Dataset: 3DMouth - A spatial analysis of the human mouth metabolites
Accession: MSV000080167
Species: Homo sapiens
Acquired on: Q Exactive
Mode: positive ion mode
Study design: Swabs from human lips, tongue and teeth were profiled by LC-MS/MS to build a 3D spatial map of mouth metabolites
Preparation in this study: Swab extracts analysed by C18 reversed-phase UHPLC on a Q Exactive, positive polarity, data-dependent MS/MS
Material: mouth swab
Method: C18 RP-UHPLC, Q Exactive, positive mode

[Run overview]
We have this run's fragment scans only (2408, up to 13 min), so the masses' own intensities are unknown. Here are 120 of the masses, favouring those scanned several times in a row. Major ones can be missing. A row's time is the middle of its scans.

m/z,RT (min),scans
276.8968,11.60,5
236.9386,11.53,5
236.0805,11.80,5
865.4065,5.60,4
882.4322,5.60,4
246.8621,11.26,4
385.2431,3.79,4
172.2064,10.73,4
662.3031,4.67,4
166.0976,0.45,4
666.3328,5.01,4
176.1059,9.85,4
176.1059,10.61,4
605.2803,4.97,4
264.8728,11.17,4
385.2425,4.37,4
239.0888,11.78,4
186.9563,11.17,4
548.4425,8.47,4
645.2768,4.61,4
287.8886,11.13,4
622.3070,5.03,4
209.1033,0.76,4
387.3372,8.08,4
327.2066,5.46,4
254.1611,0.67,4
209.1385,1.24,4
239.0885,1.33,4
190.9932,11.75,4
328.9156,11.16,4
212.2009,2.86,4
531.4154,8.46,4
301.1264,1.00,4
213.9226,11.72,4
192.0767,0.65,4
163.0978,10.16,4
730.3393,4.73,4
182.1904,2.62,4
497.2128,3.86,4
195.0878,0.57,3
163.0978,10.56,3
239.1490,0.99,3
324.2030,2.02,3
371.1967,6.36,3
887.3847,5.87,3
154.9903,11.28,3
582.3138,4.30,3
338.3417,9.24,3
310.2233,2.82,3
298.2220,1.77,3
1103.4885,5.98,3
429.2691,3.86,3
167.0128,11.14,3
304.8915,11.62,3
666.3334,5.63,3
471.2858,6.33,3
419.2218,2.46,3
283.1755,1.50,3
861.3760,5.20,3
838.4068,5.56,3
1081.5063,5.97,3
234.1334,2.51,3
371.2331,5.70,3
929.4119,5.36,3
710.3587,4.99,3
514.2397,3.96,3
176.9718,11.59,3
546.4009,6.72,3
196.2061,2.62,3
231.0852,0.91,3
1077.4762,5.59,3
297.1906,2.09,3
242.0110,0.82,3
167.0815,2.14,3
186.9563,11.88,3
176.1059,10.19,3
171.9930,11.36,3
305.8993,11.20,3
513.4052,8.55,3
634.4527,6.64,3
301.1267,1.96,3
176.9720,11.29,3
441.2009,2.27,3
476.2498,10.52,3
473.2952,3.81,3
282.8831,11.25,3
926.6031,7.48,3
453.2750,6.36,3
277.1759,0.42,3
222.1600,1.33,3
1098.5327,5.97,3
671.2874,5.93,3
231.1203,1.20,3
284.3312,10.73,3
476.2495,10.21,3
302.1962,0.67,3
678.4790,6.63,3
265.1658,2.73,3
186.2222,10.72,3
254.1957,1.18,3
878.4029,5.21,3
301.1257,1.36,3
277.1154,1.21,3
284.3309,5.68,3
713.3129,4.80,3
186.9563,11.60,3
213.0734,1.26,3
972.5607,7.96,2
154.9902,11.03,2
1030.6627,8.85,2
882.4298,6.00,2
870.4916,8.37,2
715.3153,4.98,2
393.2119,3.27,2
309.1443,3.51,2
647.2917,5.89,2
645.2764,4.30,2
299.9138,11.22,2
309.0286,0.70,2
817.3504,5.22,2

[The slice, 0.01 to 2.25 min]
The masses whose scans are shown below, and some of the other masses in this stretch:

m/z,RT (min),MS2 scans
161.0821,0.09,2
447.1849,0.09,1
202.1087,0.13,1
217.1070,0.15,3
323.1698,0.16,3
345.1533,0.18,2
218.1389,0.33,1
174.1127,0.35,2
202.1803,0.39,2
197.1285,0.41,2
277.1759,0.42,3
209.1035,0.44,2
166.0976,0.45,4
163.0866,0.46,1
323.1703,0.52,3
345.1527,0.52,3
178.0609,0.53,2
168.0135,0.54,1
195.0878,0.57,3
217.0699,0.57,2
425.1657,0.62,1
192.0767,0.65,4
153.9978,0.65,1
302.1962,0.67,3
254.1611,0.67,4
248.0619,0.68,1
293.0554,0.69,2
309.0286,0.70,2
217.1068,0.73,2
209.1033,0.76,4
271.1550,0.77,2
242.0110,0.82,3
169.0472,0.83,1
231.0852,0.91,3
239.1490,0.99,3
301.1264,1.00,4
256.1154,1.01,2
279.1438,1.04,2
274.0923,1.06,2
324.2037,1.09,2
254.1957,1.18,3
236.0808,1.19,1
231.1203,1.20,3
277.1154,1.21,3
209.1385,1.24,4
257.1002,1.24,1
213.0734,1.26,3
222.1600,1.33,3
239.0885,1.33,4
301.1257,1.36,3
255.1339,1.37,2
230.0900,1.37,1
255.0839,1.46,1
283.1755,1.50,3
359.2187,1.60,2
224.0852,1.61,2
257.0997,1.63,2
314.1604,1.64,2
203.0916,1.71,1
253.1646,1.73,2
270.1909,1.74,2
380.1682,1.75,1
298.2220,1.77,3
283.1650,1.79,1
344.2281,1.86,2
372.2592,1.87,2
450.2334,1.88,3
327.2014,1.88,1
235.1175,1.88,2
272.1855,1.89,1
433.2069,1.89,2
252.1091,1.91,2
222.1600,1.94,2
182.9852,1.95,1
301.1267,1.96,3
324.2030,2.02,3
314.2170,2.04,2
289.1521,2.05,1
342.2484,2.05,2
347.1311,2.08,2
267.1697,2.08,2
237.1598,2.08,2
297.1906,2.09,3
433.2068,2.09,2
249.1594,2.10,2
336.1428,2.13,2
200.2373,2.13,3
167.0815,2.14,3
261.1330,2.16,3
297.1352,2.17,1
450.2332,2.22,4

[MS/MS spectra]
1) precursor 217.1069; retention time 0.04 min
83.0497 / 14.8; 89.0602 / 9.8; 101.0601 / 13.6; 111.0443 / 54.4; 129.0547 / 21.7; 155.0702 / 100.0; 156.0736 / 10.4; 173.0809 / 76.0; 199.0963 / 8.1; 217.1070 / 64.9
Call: The ion is C10H17O5+. Possibly formed in the source.
Annotated peaks: 217.1070: C10H17O5+ precursor; 199.0963: C10H15O4+; 129.0547: C6H9O3+; 111.0443: C6H7O2+; 101.0601: C5H9O2+; 89.0602: C4H9O2+; 83.0497: C5H7O+

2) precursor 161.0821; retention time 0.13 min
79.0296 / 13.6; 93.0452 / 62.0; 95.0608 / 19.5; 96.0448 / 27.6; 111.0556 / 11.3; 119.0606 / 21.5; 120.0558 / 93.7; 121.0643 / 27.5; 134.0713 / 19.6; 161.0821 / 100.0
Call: The ion is C8H9N4+.
Annotated peaks: 161.0821: C8H9N4+ precursor; 134.0713: C7H8N3+; 120.0558: C6H6N3+; 119.0606: C7H7N2+; 95.0608: C5H7N2+; 93.0452: C5H5N2+; 79.0296: C4H3N2+

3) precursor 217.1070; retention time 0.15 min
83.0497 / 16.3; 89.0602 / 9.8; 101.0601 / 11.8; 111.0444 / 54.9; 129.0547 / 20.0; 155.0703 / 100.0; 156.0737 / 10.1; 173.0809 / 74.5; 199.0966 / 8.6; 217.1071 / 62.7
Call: The ion is C10H17O5+. Possibly formed in the source.
Annotated peaks: 217.1071: C10H17O5+ precursor; 199.0966: C10H15O4+; 129.0547: C6H9O3+; 111.0444: C6H7O2+; 101.0601: C5H9O2+; 89.0602: C4H9O2+; 83.0497: C5H7O+

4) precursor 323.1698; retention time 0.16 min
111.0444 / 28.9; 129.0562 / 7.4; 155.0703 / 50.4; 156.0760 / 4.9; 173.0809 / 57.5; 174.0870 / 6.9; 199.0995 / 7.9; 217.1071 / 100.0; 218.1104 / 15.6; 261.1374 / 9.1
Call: The ion is C14H27O8+. Class: Fatty Acyls.
Annotated peaks: 217.1071: C10H17O5+; 129.0562: C6H9O3+; 111.0444: C6H7O2+

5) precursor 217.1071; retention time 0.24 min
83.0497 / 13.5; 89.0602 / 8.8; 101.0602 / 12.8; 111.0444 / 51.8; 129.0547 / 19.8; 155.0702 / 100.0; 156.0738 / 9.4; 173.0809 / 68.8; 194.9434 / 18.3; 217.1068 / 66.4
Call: The ion is C10H17O5+. Possibly formed in the source.
Annotated peaks: 217.1068: C10H17O5+ precursor; 129.0547: C6H9O3+; 111.0444: C6H7O2+; 101.0602: C5H9O2+; 89.0602: C4H9O2+; 83.0497: C5H7O+

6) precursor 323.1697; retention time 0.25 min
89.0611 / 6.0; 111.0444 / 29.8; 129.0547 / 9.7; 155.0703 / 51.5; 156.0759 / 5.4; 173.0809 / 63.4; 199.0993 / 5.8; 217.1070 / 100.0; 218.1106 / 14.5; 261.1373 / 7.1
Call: The ion is C14H27O8+.
Annotated peaks: 217.1070: C10H17O5+; 129.0547: C6H9O3+; 111.0444: C6H7O2+; 89.0611: C4H9O2+

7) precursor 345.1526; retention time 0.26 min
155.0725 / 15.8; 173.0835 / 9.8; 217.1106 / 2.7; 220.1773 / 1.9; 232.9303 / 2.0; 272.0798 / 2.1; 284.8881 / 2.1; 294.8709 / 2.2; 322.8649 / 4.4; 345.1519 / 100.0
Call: The ion is C14H26NaO8+. Class: Fatty Acyls. This ion alone may not settle the call.

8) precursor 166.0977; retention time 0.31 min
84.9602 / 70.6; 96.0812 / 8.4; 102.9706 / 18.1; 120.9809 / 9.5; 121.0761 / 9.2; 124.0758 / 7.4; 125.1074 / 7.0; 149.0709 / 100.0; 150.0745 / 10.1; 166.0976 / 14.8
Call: Likely formula C8H11N3O ([M+H]+, ion C8H12N3O+).
Annotated peaks: 166.0976: C8H12N3O+ precursor; 149.0709: C8H9N2O+; 124.0758: C7H10NO+; 121.0761: C7H9N2+; 96.0812: C6H10N+
Candidates for C8H11N3O [M+H]+, with the chance of each: 17% (3-amino-4-methylphenyl)urea, Cc1ccc(NC(N)=O)cc1N; 3% (5-amino-2-methylphenyl)urea, Cc1ccc(N)cc1NC(N)=O; 80% not listed

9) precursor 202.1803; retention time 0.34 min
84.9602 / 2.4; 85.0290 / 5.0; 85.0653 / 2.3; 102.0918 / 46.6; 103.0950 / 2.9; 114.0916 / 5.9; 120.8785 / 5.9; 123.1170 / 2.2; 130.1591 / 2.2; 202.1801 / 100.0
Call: [M+H]+ of C11H23NO2. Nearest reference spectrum 4-Hydroxy-1-(2-hydroxyethyl)-2,2,6,6-tetramethylpiperidine, CC1(C)CC(O)CC(C)(C)N1CCO; the fit is partial, so an isomer is as likely.
Annotated peaks: 202.1801: C11H24NO2+ precursor; 123.1170: C9H15+; 102.0918: C5H12NO+; 85.0653: C5H9O+

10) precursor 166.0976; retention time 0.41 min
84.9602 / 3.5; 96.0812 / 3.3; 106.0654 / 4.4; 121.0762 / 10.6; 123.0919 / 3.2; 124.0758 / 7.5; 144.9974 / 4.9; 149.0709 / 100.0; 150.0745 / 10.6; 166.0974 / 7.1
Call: Likely formula C8H11N3O ([M+H]+, ion C8H12N3O+).
Annotated peaks: 166.0974: C8H12N3O+ precursor; 149.0709: C8H9N2O+; 124.0758: C7H10NO+; 121.0762: C7H9N2+; 106.0654: C7H8N+
Candidates for C8H11N3O [M+H]+, with the chance of each: 25% (3-amino-4-methylphenyl)urea, Cc1ccc(NC(N)=O)cc1N; 11% (5-amino-2-methylphenyl)urea, Cc1ccc(N)cc1NC(N)=O; 3% (3-amino-2-methylphenyl)urea, Cc1c(N)cccc1NC(N)=O; 61% not listed

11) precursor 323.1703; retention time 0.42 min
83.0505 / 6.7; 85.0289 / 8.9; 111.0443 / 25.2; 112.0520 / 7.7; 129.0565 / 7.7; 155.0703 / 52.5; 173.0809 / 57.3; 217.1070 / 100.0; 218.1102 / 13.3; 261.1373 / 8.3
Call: The ion is C14H27O8+. Class: Fatty Acyls.
Annotated peaks: 217.1070: C10H17O5+; 129.0565: C6H9O3+; 111.0443: C6H7O2+; 85.0289: C4H5O2+; 83.0505: C5H7O+

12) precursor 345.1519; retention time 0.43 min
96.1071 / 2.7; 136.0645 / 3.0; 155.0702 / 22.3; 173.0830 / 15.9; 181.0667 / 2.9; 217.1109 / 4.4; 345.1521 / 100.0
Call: The ion is C14H26NaO8+. Class: Fatty Acyls. This ion alone may not settle the call.
Annotated peaks: 345.1521: C14H26NaO8+ precursor; 181.0667: C13H9O+

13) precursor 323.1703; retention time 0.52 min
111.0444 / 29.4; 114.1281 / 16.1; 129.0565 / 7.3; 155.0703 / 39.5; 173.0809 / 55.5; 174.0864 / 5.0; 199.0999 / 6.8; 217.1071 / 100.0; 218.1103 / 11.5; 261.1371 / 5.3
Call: The ion is C14H27O8+. Class: Fatty Acyls.
Annotated peaks: 261.1371: C12H21O6+; 217.1071: C10H17O5+; 129.0565: C6H9O3+; 111.0444: C6H7O2+

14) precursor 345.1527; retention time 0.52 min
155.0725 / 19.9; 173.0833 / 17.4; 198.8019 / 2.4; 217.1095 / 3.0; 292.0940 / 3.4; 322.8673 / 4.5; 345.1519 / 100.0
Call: The ion is C14H26NaO8+. Class: Fatty Acyls. This ion alone may not settle the call.
Annotated peaks: 345.1519: C14H26NaO8+ precursor; 217.1095: C10H17O5+

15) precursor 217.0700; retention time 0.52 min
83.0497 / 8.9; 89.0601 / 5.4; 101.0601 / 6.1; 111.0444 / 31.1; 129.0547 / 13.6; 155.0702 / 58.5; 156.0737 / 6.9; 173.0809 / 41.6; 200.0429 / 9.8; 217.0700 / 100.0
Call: The ion is C8H10N4NaO2+. This ion alone may not settle the call.
Annotated peaks: 217.0700: C8H10N4NaO2+ precursor; 200.0429: C8H7N3NaO2+; 111.0444: C6H7O2+; 101.0601: C5H9O2+; 83.0497: C5H7O+

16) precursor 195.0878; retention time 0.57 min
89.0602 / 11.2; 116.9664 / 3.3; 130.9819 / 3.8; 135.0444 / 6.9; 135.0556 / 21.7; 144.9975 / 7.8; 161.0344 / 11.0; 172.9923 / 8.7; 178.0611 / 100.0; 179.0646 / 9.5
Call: The ion is C8H11N4O2+.
Annotated peaks: 178.0611: C8H8N3O2+; 135.0556: C7H7N2O+
Candidates for C8H10N4O2 [M+H]+, with the chance of each: 38% [3-(carbamoylamino)phenyl]urea, NC(=O)Nc1cccc(NC(N)=O)c1; 4% 3-(2-carbamoylhydrazinyl)benzamide, NC(=O)NNc1cccc(C(N)=O)c1; 58% not listed

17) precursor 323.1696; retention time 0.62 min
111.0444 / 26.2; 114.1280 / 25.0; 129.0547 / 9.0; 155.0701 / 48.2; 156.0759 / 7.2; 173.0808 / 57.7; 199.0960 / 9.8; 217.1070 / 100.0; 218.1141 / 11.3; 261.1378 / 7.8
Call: The ion is C14H27O8+. Class: Fatty Acyls.
Annotated peaks: 217.1070: C10H17O5+; 129.0547: C6H9O3+; 111.0444: C6H7O2+

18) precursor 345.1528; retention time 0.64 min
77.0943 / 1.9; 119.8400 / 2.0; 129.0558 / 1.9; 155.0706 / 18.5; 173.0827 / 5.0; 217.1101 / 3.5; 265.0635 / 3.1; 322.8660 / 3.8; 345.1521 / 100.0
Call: Likely formula C14H26O8 ([M+Na]+, ion C14H26NaO8+). This ion alone may not settle the call.
Annotated peaks: 345.1521: C14H26NaO8+ precursor; 217.1101: C10H17O5+; 129.0558: C6H9O3+

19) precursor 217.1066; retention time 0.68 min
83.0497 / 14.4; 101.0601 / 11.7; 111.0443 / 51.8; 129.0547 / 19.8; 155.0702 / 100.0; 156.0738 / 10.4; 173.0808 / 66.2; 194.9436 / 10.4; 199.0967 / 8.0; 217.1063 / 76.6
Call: The ion is C10H17O5+.
Annotated peaks: 217.1063: C10H17O5+ precursor; 199.0967: C10H15O4+; 129.0547: C6H9O3+; 111.0443: C6H7O2+; 101.0601: C5H9O2+; 83.0497: C5H7O+

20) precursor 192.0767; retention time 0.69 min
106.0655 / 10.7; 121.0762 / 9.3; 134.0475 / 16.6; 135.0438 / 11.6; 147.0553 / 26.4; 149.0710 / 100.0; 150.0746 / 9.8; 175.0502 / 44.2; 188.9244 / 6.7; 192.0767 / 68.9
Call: The ion is C9H10N3O2+.
Annotated peaks: 192.0767: C9H10N3O2+ precursor; 175.0502: C9H7N2O2+; 149.0710: C8H9N2O+; 147.0553: C8H7N2O+; 135.0438: C8H7O2+; 121.0762: C7H9N2+; 106.0655: C7H8N+

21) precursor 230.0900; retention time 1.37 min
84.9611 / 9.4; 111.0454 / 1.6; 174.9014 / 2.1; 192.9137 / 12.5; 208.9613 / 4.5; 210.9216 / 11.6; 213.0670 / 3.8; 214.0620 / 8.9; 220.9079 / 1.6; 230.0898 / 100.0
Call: The ion is C10H13N3NaO2+. This ion alone may not settle the call.

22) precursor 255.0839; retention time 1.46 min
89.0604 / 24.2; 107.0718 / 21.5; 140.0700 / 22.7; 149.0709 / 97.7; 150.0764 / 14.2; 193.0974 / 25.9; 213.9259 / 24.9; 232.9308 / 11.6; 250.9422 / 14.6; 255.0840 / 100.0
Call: Tentative composition C10H16NaO6+. This ion alone may not settle the call. Some main peaks are unassigned, so the spectrum may be mixed.

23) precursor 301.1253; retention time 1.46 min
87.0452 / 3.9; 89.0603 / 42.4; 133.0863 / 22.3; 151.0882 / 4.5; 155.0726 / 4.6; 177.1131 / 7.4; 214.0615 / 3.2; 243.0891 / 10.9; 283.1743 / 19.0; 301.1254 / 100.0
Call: Tentative composition C13H18N4NaO3+. This ion alone may not settle the call.
Annotated peaks: 301.1254: C13H18N4NaO3+ precursor; 151.0882: C8H11N2O+; 87.0452: C4H7O2+

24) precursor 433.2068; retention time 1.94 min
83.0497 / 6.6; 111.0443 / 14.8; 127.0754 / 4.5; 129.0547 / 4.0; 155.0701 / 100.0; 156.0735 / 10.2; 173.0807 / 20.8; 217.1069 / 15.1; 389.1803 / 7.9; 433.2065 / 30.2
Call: Tentatively 1,4,7,14,17,20-hexaoxacyclohexacosane-8,13,21,26-tetrone, O=C1CCCCC(=O)OCCOCCOC(=O)CCCCC(=O)OCCOCCO1 (C20H32O10, [M+H]+). Class: Carboxylic acids and derivatives.
Annotated peaks: 433.2065: C20H33O10+ precursor; 389.1803: C18H29O9+; 217.1069: C10H17O5+; 127.0754: C7H11O2+; 111.0443: C6H7O2+; 83.0497: C5H7O+
Candidates for C20H32O10 [M+H]+, with the chance of each: 67% 1,4,7,14,17,20-hexaoxacyclohexacosane-8,13,21,26-tetrone, O=C1CCCCC(=O)OCCOCCOC(=O)CCCCC(=O)OCCOCCO1; 33% not listed

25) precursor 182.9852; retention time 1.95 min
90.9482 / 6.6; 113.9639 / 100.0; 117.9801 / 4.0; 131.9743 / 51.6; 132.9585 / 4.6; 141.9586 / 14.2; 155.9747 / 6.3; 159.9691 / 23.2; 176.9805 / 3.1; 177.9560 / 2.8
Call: Likely inorganic or metal-containing ion.

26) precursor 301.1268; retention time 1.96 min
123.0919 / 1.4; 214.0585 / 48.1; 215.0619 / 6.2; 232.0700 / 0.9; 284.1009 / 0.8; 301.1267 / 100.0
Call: Likely formula C13H18N4O3 ([M+Na]+, ion C13H18N4NaO3+). This ion alone may not settle the call.
Annotated peaks: 301.1267: C13H18N4NaO3+ precursor; 214.0585: C9H9N3NaO2+

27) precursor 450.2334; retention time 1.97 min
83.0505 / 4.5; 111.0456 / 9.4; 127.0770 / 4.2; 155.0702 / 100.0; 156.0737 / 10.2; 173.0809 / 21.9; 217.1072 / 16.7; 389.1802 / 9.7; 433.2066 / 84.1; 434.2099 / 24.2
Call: Likely 1,4,7,14,17,20-hexaoxacyclohexacosane-8,13,21,26-tetrone, O=C1CCCCC(=O)OCCOCCOC(=O)CCCCC(=O)OCCOCCO1 (C20H32O10, [M+NH4]+). Class: Carboxylic acids and derivatives.
Annotated peaks: 433.2066: C20H33O10+; 389.1802: C18H29O9+; 217.1072: C10H17O5+; 127.0770: C7H11O2+; 111.0456: C6H7O2+; 83.0505: C5H7O+
Candidates for C20H32O10 [M+NH4]+, with the chance of each: 74% 1,4,7,14,17,20-hexaoxacyclohexacosane-8,13,21,26-tetrone, O=C1CCCCC(=O)OCCOCCOC(=O)CCCCC(=O)OCCOCCO1; 26% not listed

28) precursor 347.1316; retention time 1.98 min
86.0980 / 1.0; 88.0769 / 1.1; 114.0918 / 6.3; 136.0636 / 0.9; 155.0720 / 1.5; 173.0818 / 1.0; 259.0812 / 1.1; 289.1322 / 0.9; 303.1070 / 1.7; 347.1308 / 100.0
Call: By mass alone: 88.0769 C4H10NO+, 86.0980 C5H12N+.

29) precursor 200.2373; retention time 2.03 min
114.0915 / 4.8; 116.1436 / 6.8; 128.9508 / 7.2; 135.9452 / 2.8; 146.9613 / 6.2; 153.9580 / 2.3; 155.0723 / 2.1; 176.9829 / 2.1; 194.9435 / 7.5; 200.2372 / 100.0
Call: Tentative composition C13H30N+. A better scan would help confirm this.

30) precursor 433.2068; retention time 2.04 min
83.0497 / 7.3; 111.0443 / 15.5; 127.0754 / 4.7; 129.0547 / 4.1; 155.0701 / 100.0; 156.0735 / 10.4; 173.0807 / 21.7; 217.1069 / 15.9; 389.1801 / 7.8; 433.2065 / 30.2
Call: Tentatively 1,4,7,14,17,20-hexaoxacyclohexacosane-8,13,21,26-tetrone, O=C1CCCCC(=O)OCCOCCOC(=O)CCCCC(=O)OCCOCCO1 (C20H32O10, [M+H]+). Class: Carboxylic acids and derivatives.
Annotated peaks: 433.2065: C20H33O10+ precursor; 389.1801: C18H29O9+; 217.1069: C10H17O5+; 129.0547: C6H9O3+; 127.0754: C7H11O2+; 111.0443: C6H7O2+; 83.0497: C5H7O+
Candidates for C20H32O10 [M+H]+, with the chance of each: 67% 1,4,7,14,17,20-hexaoxacyclohexacosane-8,13,21,26-tetrone, O=C1CCCCC(=O)OCCOCCOC(=O)CCCCC(=O)OCCOCCO1; 33% not listed

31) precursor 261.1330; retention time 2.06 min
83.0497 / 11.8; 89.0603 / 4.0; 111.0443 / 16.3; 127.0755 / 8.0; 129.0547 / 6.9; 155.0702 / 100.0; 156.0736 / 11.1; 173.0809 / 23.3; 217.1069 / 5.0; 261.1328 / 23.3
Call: Probably not a sample metabolite as such: magnesium adduct ion, MgC12H19N3O2+.

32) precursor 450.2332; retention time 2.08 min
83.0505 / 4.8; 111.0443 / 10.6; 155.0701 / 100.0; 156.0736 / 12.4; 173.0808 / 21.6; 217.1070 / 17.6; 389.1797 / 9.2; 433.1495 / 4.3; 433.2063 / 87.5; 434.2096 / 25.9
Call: Likely 1,4,7,14,17,20-hexaoxacyclohexacosane-8,13,21,26-tetrone, O=C1CCCCC(=O)OCCOCCOC(=O)CCCCC(=O)OCCOCCO1 (C20H32O10, [M+NH4]+). Class: Carboxylic acids and derivatives.
Annotated peaks: 433.2063: C20H33O10+; 389.1797: C18H29O9+; 217.1070: C10H17O5+; 111.0443: C6H7O2+; 83.0505: C5H7O+
Candidates for C20H32O10 [M+NH4]+, with the chance of each: 74% 1,4,7,14,17,20-hexaoxacyclohexacosane-8,13,21,26-tetrone, O=C1CCCCC(=O)OCCOCCOC(=O)CCCCC(=O)OCCOCCO1; 26% not listed

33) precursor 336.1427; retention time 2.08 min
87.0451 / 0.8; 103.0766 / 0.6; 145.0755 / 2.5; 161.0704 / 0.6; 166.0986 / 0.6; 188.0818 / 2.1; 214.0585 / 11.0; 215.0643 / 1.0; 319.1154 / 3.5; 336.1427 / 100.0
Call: Likely formula C16H19N5O2 ([M+Na]+, ion C16H19N5NaO2+).
Annotated peaks: 336.1427: C16H19N5NaO2+ precursor; 319.1154: C16H16N4NaO2+; 214.0585: C9H9N3NaO2+; 166.0986: C8H12N3O+; 103.0766: C5H11O2+; 87.0451: C4H7O2+

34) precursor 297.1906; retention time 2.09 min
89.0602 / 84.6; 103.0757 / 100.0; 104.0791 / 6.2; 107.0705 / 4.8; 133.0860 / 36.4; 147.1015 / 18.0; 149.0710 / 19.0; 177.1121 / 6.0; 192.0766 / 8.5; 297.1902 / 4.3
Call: Tentatively hexaethylene glycol monomethyl ether, COCCOCCOCCOCCOCCOCCO or a related isomer (C13H28O7, [M+H]+). Class: Organooxygen compounds.
Annotated peaks: 297.1902: C13H29O7+ precursor; 177.1121: C8H17O4+; 147.1015: C7H15O3+; 107.0705: C4H11O3+; 103.0757: C5H11O2+; 89.0602: C4H9O2+
Candidates for C13H28O7 [M+H]+, with the chance of each: 45% hexaethylene glycol monomethyl ether, COCCOCCOCCOCCOCCOCCO; 55% not listed

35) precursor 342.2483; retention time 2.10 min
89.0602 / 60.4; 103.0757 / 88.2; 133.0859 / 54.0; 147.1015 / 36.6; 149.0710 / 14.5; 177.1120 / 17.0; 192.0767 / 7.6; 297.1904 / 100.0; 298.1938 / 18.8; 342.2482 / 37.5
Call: Likely formula C15H32O7 ([M+NH4]+, ion C15H36NO7+). A better scan would help confirm this.
Annotated peaks: 342.2482: C15H36NO7+ precursor; 297.1904: C13H29O7+; 177.1120: C8H17O4+; 147.1015: C7H15O3+; 103.0757: C5H11O2+; 89.0602: C4H9O2+

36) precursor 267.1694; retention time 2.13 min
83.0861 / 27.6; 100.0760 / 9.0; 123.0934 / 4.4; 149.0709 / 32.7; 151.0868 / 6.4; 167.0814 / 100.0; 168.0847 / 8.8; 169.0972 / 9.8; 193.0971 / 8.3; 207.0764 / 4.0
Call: Tentative composition C14H23N2O3+.
Annotated peaks: 193.0971: C10H13N2O2+; 169.0972: C8H13N2O2+; 167.0814: C8H11N2O2+; 151.0868: C8H11N2O+; 149.0709: C8H9N2O+; 123.0934: C7H11N2+; 100.0760: C5H10NO+; 83.0861: C6H11+

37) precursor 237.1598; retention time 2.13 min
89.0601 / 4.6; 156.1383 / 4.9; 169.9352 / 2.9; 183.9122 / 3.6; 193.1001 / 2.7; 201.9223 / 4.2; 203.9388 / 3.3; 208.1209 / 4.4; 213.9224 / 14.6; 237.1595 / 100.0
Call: Tentative composition C13H21N2O2+. A better scan would help confirm this.

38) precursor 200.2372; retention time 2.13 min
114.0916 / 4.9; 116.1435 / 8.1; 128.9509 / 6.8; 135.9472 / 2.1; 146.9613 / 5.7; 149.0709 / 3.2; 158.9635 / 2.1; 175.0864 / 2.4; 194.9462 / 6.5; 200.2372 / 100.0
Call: Tentative composition C13H30N+. A better scan would help confirm this.

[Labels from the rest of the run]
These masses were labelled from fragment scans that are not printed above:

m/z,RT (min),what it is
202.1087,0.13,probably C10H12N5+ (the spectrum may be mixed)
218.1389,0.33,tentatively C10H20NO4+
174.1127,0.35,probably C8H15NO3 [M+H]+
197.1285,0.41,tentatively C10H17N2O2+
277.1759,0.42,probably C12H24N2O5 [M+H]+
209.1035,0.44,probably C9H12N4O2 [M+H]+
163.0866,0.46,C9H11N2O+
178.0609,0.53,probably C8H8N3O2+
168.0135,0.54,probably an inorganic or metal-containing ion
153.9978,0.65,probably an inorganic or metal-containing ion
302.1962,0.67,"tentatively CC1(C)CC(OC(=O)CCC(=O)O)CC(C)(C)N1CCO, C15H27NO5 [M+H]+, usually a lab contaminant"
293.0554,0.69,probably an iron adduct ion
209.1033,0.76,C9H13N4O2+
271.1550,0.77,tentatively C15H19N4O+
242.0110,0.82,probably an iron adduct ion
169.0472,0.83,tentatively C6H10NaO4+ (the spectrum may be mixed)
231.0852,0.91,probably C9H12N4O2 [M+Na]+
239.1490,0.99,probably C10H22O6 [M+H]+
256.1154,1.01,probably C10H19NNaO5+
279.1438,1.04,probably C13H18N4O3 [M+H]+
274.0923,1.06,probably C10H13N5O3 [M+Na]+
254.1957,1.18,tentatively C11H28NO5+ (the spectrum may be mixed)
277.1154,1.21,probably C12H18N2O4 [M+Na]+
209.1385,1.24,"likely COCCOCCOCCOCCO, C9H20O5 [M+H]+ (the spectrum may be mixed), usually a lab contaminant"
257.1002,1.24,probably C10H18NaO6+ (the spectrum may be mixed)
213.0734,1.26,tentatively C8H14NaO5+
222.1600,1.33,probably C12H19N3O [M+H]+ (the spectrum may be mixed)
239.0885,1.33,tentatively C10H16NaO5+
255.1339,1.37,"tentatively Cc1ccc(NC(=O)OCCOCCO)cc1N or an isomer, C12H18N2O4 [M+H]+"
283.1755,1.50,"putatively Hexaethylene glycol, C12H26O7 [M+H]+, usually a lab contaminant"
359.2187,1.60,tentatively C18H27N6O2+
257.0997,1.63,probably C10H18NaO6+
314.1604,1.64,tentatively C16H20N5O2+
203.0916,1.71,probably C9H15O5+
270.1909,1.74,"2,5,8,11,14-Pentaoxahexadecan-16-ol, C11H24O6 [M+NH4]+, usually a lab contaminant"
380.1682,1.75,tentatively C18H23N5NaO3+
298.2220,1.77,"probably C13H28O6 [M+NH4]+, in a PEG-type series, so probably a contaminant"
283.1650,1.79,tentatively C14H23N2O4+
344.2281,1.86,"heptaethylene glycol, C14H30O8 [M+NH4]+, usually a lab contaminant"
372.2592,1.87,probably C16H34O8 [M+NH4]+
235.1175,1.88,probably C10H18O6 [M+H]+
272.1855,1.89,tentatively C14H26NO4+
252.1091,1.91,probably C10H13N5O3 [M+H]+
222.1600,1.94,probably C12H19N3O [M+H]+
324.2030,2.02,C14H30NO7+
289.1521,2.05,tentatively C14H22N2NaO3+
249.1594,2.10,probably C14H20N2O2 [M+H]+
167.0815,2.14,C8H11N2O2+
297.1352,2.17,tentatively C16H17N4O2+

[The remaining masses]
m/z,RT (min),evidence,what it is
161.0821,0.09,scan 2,C8H9N4+
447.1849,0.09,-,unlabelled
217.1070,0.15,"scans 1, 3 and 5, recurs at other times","C10H17O5+ (perhaps background, or a peak's tail)"
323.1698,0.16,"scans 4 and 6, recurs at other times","C14H27O8+ (perhaps background, or a peak's tail)"
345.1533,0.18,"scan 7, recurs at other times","probably C14H26NaO8+ (perhaps background, or a peak's tail)"
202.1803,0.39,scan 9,"tentatively 4-Hydroxy-1-(2-hydroxyethyl)-2,2,6,6-tetramethylpiperidine or an isomer, C11H23NO2 [M+H]+, usually a lab contaminant"
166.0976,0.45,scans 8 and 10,probably C8H11N3O [M+H]+
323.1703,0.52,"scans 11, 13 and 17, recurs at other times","C14H27O8+ (perhaps background, or a peak's tail)"
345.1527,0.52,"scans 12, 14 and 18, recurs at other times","probably C14H26O8 [M+Na]+ (perhaps background, or a peak's tail)"
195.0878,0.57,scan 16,C8H11N4O2+
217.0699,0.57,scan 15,probably C8H10N4NaO2+
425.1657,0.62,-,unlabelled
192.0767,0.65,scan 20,C9H10N3O2+
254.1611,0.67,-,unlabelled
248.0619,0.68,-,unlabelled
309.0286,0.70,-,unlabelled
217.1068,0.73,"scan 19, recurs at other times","C10H17O5+ (perhaps background, or a peak's tail)"
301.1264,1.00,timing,probably [M+Na]+ of the molecule that gives 279.1438 (C13H18N4O3)
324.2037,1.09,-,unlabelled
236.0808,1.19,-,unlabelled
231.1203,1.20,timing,"probably [M+Na]+ of the molecule that gives 209.1385 (likely COCCOCCOCCOCCO), usually a lab contaminant"
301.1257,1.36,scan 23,tentatively C13H18N4NaO3+
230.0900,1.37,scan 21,probably C10H13N3NaO2+
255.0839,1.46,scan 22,tentatively C10H16NaO6+ (the spectrum may be mixed)
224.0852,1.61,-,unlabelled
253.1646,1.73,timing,"probably [M+H]+ of the molecule that gives 270.1909 (2,5,8,11,14-Pentaoxahexadecan-16-ol), usually a lab contaminant"
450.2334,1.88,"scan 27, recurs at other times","likely 1,4,7,14,17,20-hexaoxacyclohexacosane-8,13,21,26-tetrone, C20H32O10 [M+NH4]+, usually a lab contaminant (perhaps background, or a peak's tail)"
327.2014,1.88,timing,"probably [M+H]+ of the molecule that gives 344.2281 (heptaethylene glycol), usually a lab contaminant"
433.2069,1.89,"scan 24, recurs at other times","tentatively 1,4,7,14,17,20-hexaoxacyclohexacosane-8,13,21,26-tetrone, C20H32O10 [M+H]+, usually a lab contaminant (perhaps background, or a peak's tail)"
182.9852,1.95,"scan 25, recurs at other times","probably an inorganic or metal-containing ion (perhaps background, or a peak's tail)"
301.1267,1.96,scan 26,probably C13H18N4O3 [M+Na]+
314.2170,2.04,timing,"probably [M+NH4]+ of the molecule that gives 297.1906 (tentatively hexaethylene glycol monomethyl ether or an isomer), usually a lab contaminant"
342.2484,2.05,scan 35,"probably C15H32O7 [M+NH4]+, in a PEG-type series, so probably a contaminant"
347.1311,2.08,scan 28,unlabelled
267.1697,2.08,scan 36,tentatively C14H23N2O3+
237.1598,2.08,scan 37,tentatively C13H21N2O2+
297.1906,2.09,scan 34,"tentatively hexaethylene glycol monomethyl ether or an isomer, C13H28O7 [M+H]+, usually a lab contaminant"
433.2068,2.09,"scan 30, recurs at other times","tentatively 1,4,7,14,17,20-hexaoxacyclohexacosane-8,13,21,26-tetrone, C20H32O10 [M+H]+, usually a lab contaminant (perhaps background, or a peak's tail)"
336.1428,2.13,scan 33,probably C16H19N5O2 [M+Na]+
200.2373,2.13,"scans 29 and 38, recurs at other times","tentatively C13H30N+ (perhaps background, or a peak's tail)"
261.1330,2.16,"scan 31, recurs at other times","probably a magnesium adduct ion (perhaps background, or a peak's tail)"
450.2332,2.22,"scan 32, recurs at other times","likely 1,4,7,14,17,20-hexaoxacyclohexacosane-8,13,21,26-tetrone, C20H32O10 [M+NH4]+, usually a lab contaminant (perhaps background, or a peak's tail)"

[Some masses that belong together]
- At 1.04 min, 2 masses probably come from one molecule, C13H18N4O3: 279.1438 [M+H]+ and 301.1264 [M+Na]+.
- At 1.24 min, 2 masses probably come from one molecule, likely COCCOCCOCCOCCO (C9H20O5), usually a lab contaminant: 209.1385 [M+H]+ and 231.1203 [M+Na]+.
- At 1.74 min, 2 masses probably come from one molecule, 2,5,8,11,14-Pentaoxahexadecan-16-ol (C11H24O6), usually a lab contaminant: 270.1909 [M+NH4]+ and 253.1646 [M+H]+.
- At 1.86 min, 2 masses probably come from one molecule, heptaethylene glycol (C14H30O8), usually a lab contaminant: 344.2281 [M+NH4]+ and 327.2014 [M+H]+.
- At 2.09 min, 2 masses probably come from one molecule, tentatively hexaethylene glycol monomethyl ether or an isomer (C13H28O7), usually a lab contaminant: 297.1906 [M+H]+ and 314.2170 [M+NH4]+.